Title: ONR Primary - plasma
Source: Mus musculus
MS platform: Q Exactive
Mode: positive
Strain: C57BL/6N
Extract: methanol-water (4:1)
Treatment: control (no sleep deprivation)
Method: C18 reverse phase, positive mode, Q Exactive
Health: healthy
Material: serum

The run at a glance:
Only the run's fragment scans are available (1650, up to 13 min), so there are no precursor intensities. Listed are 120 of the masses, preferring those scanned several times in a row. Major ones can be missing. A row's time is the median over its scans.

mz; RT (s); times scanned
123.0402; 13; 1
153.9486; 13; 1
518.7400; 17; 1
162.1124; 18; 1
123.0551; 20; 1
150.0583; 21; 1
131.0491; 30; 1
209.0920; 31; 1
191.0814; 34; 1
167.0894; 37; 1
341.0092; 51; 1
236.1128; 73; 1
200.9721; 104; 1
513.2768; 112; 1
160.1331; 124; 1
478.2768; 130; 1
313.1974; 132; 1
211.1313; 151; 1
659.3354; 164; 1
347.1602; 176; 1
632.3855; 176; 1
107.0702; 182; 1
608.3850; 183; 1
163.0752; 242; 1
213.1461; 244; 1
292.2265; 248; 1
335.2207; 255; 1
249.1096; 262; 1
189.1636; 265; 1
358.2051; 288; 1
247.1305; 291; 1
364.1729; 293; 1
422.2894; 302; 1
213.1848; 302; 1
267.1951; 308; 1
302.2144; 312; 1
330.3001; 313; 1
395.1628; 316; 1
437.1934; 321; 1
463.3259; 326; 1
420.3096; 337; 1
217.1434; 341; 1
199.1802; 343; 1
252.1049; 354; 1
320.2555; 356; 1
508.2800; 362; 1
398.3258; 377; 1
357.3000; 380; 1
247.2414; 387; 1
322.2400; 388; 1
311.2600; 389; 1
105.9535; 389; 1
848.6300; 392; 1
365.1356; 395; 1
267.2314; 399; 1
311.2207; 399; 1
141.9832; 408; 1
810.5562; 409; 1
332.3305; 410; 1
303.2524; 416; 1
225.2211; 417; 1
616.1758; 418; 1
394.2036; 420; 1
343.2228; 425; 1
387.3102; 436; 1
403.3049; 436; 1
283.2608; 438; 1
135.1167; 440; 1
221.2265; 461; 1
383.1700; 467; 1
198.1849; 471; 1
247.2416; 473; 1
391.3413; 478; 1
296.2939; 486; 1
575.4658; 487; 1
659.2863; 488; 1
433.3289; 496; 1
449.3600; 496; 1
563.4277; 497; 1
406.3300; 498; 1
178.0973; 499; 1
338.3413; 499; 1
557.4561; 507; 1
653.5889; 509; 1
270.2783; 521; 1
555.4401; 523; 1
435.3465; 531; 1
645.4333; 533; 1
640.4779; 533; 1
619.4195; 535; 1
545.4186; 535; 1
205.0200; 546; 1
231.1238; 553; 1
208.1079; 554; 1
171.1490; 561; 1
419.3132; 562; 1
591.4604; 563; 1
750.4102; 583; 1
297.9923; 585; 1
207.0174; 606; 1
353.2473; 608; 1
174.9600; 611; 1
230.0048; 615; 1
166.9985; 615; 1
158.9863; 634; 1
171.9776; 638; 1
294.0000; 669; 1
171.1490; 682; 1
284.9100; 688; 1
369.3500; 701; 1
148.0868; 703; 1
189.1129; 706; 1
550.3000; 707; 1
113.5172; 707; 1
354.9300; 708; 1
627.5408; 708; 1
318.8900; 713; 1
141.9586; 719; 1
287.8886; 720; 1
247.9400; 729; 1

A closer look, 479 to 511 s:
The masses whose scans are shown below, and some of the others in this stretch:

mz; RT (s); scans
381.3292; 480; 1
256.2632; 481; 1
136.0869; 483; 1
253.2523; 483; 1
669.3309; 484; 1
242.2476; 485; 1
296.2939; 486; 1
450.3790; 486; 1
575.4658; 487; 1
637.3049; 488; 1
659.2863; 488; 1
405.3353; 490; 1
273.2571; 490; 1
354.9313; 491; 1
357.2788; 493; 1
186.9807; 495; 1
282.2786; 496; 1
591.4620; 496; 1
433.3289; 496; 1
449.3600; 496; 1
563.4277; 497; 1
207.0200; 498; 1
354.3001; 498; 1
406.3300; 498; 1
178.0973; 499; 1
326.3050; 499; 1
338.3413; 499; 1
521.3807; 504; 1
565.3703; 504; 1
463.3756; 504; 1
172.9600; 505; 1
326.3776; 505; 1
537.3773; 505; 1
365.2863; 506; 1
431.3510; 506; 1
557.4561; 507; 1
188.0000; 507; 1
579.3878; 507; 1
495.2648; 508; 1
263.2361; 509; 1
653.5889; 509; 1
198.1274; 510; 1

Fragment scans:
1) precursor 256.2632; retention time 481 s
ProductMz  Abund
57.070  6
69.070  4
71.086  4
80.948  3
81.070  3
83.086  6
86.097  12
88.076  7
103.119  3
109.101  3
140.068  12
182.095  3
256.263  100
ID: Composition C16H34NO+; not identified further. Estimated probability 0.99.
Peak formulas, by exact mass: 57.070 C4H9+; 69.070 C5H9+; 71.086 C5H11+; 81.070 C6H9+; 83.086 C6H11+; 86.097 C5H12N+; 88.076 C4H10NO+; 109.101 C8H13+; 256.263 C16H34NO+ (precursor)

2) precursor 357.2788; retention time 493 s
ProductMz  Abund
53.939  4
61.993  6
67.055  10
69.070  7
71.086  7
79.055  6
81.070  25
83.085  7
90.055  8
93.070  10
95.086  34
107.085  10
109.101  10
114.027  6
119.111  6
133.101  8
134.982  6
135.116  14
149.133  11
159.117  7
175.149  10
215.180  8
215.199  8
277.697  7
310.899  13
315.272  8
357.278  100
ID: Tentative composition C24H37O2+. Estimated probability 0.80.
Peak formulas, by exact mass: 67.055 C5H7+; 69.070 C5H9+; 71.086 C5H11+; 79.055 C6H7+; 81.070 C6H9+; 83.085 C6H11+; 93.070 C7H9+; 95.086 C7H11+; 107.085 C8H11+; 109.101 C8H13+; 133.101 C10H13+; 135.116 C10H15+; 149.133 C11H17+; 159.117 C12H15+; 175.149 C13H19+; 215.180 C16H23+; 357.278 C24H37O2+ (precursor)

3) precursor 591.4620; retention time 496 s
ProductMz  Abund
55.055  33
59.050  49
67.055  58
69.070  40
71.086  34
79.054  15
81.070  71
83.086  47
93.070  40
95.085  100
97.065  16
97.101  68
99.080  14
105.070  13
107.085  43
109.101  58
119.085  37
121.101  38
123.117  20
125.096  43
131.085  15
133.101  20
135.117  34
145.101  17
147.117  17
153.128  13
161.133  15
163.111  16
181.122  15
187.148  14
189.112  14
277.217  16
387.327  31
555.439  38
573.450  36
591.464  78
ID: Tentative composition C36H63O6+. Estimated probability 0.69.
Peak formulas, by exact mass: 55.055 C4H7+; 59.050 C3H7O+; 67.055 C5H7+; 69.070 C5H9+; 71.086 C5H11+; 79.054 C6H7+; 81.070 C6H9+; 83.086 C6H11+; 93.070 C7H9+; 95.085 C7H11+; 97.065 C6H9O+; 97.101 C7H13+; 99.080 C6H11O+; 105.070 C8H9+; 107.085 C8H11+; 109.101 C8H13+; 119.085 C9H11+; 121.101 C9H13+; 123.117 C9H15+; 125.096 C8H13O+; 131.085 C10H11+; 133.101 C10H13+; 135.117 C10H15+; 145.101 C11H13+; 147.117 C11H15+; 153.128 C10H17O+; 161.133 C12H17+; 163.111 C11H15O+; 181.122 C11H17O2+; 187.148 C14H19+; 189.112 C9H17O4+; 277.217 C18H29O2+; 387.327 C26H43O2+; 555.439 C36H59O4+ loss of 2 H2O; 573.450 C36H61O5+ loss of H2O; 591.464 C36H63O6+ (precursor)

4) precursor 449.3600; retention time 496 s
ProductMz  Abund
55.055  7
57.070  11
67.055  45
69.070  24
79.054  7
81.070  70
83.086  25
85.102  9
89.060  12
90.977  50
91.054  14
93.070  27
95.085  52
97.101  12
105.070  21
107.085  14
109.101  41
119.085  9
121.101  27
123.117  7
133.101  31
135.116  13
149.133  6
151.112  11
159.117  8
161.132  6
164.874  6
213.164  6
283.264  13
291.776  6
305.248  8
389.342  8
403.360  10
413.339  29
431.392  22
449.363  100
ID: Composition C28H49O4+; not identified further. Estimated probability 0.98.
Peak formulas, by exact mass: 55.055 C4H7+; 57.070 C4H9+; 67.055 C5H7+; 69.070 C5H9+; 79.054 C6H7+; 81.070 C6H9+; 83.086 C6H11+; 85.102 C6H13+; 91.054 C7H7+; 93.070 C7H9+; 95.085 C7H11+; 97.101 C7H13+; 105.070 C8H9+; 107.085 C8H11+; 109.101 C8H13+; 119.085 C9H11+; 121.101 C9H13+; 123.117 C9H15+; 133.101 C10H13+; 135.116 C10H15+; 149.133 C11H17+; 151.112 C10H15O+; 159.117 C12H15+; 161.132 C12H17+; 213.164 C16H21+; 283.264 C18H35O2+; 305.248 C20H33O2+; 389.342 C26H45O2+ loss of C2H4O2; 449.363 C28H49O4+ (precursor)

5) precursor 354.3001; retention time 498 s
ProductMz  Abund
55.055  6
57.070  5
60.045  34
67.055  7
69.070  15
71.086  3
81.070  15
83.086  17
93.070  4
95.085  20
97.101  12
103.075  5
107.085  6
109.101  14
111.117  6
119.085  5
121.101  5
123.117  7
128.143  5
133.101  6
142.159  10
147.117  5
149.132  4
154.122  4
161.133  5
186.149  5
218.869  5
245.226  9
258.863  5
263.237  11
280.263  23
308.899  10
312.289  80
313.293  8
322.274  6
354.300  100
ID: Composition C21H40NO3+; not identified further. Estimated probability 0.98.
Peak formulas, by exact mass: 55.055 C4H7+; 57.070 C4H9+; 60.045 C2H6NO+; 67.055 C5H7+; 69.070 C5H9+; 71.086 C5H11+; 81.070 C6H9+; 83.086 C6H11+; 93.070 C7H9+; 95.085 C7H11+; 97.101 C7H13+; 103.075 C5H11O2+; 107.085 C8H11+; 109.101 C8H13+; 111.117 C8H15+; 119.085 C9H11+; 121.101 C9H13+; 123.117 C9H15+; 128.143 C8H18N+; 133.101 C10H13+; 142.159 C9H20N+; 147.117 C11H15+; 149.132 C11H17+; 154.122 C9H16NO+; 161.133 C12H17+; 186.149 C10H20NO2+; 245.226 C18H29+; 263.237 C18H31O+ loss of C3H9NO2; 280.263 C18H34NO+ loss of C3H6O2; 312.289 C19H38NO2+ loss of C2H2O; 322.274 C20H36NO2+ loss of CH4O; 354.300 C21H40NO3+ (precursor)

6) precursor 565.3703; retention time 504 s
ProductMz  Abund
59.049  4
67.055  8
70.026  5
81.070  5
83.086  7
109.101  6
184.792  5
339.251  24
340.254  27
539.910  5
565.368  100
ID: Ion C30H54NaO8+, likely [M+Na]+ of C30H54O8; structure open. Another ion of the same compound would help confirm this. Estimated probability 0.89.
Peak formulas, by exact mass: 59.049 C3H7O+; 67.055 C5H7+; 81.070 C6H9+; 83.086 C6H11+; 109.101 C8H13+; 339.251 C18H36NaO4+; 565.368 C30H54NaO8+ (precursor)

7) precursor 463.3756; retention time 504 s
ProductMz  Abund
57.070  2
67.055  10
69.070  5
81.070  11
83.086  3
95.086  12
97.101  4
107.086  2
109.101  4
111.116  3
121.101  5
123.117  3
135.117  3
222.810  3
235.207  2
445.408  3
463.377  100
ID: By mass alone: 135.117 C10H15+, 123.117 C9H15+, 121.101 C9H13+, 111.116 C8H15+, 109.101 C8H13+, 107.086 C8H11+, 97.101 C7H13+, 95.086 C7H11+, 83.086 C6H11+, 81.070 C6H9+, 69.070 C5H9+, 67.055 C5H7+. Candidate ion formulas, none certain: C27H52NaO4+, score 0.13.

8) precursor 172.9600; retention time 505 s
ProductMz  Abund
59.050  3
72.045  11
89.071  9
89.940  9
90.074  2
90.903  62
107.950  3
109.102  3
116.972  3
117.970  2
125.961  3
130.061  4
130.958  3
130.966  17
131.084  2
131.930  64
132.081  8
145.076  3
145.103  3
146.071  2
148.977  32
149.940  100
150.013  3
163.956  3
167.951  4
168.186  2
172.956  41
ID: Likely inorganic or metal-containing ion. Estimated probability 0.80.

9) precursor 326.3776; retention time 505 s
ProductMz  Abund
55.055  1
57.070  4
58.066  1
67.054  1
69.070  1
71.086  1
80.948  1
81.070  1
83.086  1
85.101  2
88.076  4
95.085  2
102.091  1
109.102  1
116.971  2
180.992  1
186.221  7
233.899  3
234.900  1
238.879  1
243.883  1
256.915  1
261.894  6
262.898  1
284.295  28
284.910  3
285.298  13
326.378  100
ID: Tentative composition C22H48N+. A better scan would help confirm this.

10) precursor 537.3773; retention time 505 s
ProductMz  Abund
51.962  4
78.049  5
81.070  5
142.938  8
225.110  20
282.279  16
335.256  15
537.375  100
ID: Tentative composition C29H54NaO7+. Estimated probability 0.66.
Peak formulas, by exact mass: 81.070 C6H9+; 225.110 C10H18NaO4+; 335.256 C19H36NaO3+; 537.375 C29H54NaO7+ (precursor)

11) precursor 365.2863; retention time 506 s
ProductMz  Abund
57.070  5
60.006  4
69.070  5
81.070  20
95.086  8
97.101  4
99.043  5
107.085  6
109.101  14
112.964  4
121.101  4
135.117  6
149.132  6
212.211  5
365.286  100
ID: By mass alone: 149.132 C11H17+, 135.117 C10H15+, 121.101 C9H13+, 109.101 C8H13+, 107.085 C8H11+, 97.101 C7H13+, 95.086 C7H11+, 81.070 C6H9+, 69.070 C5H9+, 57.070 C4H9+.

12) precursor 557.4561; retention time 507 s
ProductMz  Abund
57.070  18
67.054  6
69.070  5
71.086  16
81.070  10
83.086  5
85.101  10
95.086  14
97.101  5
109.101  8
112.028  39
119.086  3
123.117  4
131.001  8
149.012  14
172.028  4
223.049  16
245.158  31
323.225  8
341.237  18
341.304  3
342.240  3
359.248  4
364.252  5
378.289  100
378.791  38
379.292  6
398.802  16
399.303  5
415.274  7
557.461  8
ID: Composition C36H61O4+; not identified further. A better scan would help confirm this. Some main peaks are unassigned, so the spectrum may be mixed.

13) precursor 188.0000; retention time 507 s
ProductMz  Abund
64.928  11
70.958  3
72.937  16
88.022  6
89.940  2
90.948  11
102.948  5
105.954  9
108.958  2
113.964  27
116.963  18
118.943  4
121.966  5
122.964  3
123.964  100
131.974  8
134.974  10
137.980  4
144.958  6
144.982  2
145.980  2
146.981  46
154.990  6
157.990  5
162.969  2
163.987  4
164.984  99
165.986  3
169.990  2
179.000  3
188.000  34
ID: Likely inorganic or metal-containing ion. Estimated probability 0.80.

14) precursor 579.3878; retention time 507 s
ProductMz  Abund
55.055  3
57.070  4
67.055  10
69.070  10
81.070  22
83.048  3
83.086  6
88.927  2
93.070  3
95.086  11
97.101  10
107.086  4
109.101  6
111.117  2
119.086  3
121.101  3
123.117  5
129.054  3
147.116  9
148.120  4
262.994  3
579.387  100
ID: Tentative composition C31H56NaO8+. A better scan would help confirm this. Estimated probability 0.60.
Peak formulas, by exact mass: 55.055 C4H7+; 57.070 C4H9+; 67.055 C5H7+; 69.070 C5H9+; 81.070 C6H9+; 83.048 C5H7O+; 83.086 C6H11+; 93.070 C7H9+; 95.086 C7H11+; 97.101 C7H13+; 107.086 C8H11+; 109.101 C8H13+; 111.117 C8H15+; 119.086 C9H11+; 121.101 C9H13+; 123.117 C9H15+; 129.054 C6H9O3+; 147.116 C11H15+; 579.387 C31H56NaO8+ (precursor)

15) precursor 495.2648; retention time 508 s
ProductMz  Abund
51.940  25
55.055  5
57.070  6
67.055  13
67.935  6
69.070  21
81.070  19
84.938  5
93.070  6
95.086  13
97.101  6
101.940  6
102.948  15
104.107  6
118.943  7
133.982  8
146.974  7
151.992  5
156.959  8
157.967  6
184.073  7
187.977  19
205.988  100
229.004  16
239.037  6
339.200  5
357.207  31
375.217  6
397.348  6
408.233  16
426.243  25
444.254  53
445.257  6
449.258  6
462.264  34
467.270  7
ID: By mass alone: 104.107 C5H14NO+, 97.101 C7H13+, 95.086 C7H11+, 93.070 C7H9+, 81.070 C6H9+, 69.070 C5H9+, 67.055 C5H7+, 57.070 C4H9+, 55.055 C4H7+.

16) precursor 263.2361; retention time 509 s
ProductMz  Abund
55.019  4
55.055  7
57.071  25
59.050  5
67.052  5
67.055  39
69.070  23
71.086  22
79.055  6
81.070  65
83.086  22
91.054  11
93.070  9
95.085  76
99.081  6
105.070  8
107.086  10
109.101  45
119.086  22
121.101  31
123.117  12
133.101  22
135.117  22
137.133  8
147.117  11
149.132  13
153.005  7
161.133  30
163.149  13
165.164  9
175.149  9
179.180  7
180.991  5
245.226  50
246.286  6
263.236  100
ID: Composition C18H31O+; not identified further. Estimated probability 1.00. Class: Fatty Acyls.
Peak formulas, by exact mass: 55.055 C4H7+; 57.071 C4H9+; 59.050 C3H7O+; 67.055 C5H7+; 69.070 C5H9+; 71.086 C5H11+; 79.055 C6H7+; 81.070 C6H9+; 83.086 C6H11+; 91.054 C7H7+; 93.070 C7H9+; 95.085 C7H11+; 99.081 C6H11O+; 105.070 C8H9+; 107.086 C8H11+; 109.101 C8H13+; 119.086 C9H11+; 121.101 C9H13+; 123.117 C9H15+; 133.101 C10H13+; 135.117 C10H15+; 137.133 C10H17+; 147.117 C11H15+; 149.132 C11H17+; 161.133 C12H17+; 163.149 C12H19+; 165.164 C12H21+ loss of C6H10O; 179.180 C13H23+ loss of C5H8O; 245.226 C18H29+ loss of H2O; 263.236 C18H31O+ (precursor)

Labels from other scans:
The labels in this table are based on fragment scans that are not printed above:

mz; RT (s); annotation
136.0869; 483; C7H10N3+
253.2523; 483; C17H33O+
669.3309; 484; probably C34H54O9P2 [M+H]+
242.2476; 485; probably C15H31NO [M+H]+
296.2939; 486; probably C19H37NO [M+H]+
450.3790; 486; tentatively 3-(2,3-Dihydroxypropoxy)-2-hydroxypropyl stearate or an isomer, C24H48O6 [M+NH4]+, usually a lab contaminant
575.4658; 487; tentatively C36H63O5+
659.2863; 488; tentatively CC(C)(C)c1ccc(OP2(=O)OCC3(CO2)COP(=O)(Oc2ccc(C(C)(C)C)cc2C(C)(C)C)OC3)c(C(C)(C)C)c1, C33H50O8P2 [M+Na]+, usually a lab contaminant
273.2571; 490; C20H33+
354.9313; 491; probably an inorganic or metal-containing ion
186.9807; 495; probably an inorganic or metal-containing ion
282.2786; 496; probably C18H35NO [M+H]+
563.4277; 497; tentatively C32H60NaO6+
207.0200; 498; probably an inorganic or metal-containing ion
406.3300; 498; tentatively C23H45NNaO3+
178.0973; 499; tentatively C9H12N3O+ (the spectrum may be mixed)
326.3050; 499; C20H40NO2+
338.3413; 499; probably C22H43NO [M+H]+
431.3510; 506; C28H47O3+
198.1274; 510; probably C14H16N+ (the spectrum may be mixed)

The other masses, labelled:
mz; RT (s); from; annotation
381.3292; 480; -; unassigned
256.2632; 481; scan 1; C16H34NO+
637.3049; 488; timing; probably [M+H]+ of the molecule that gives 659.2863 (C33H50O8P2), usually a lab contaminant
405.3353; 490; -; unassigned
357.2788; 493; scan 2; tentatively C24H37O2+
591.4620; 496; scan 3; tentatively C36H63O6+
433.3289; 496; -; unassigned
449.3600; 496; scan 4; C28H49O4+
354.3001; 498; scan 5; C21H40NO3+
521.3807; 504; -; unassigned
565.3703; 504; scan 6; probably C30H54O8 [M+Na]+
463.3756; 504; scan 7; unassigned
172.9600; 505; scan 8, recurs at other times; probably an inorganic or metal-containing ion (perhaps background, or a peak's tail)
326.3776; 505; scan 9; tentatively C22H48N+
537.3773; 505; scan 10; tentatively C29H54NaO7+
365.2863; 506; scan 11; unassigned
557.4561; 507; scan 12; probably C36H61O4+ (the spectrum may be mixed)
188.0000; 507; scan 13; probably an inorganic or metal-containing ion
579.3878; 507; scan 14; tentatively C31H56NaO8+
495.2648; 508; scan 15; unassigned
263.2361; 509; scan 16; C18H31O+
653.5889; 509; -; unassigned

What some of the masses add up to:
- At 488 s, 2 masses probably come from one molecule, tentatively CC(C)(C)c1ccc(OP2(=O)OCC3(CO2)COP(=O)(Oc2ccc(C(C)(C)C)cc2C(C)(C)C)OC3)c(C(C)(C)C)c1 (C33H50O8P2), usually a lab contaminant: 659.2863 [M+Na]+ and 637.3049 [M+H]+.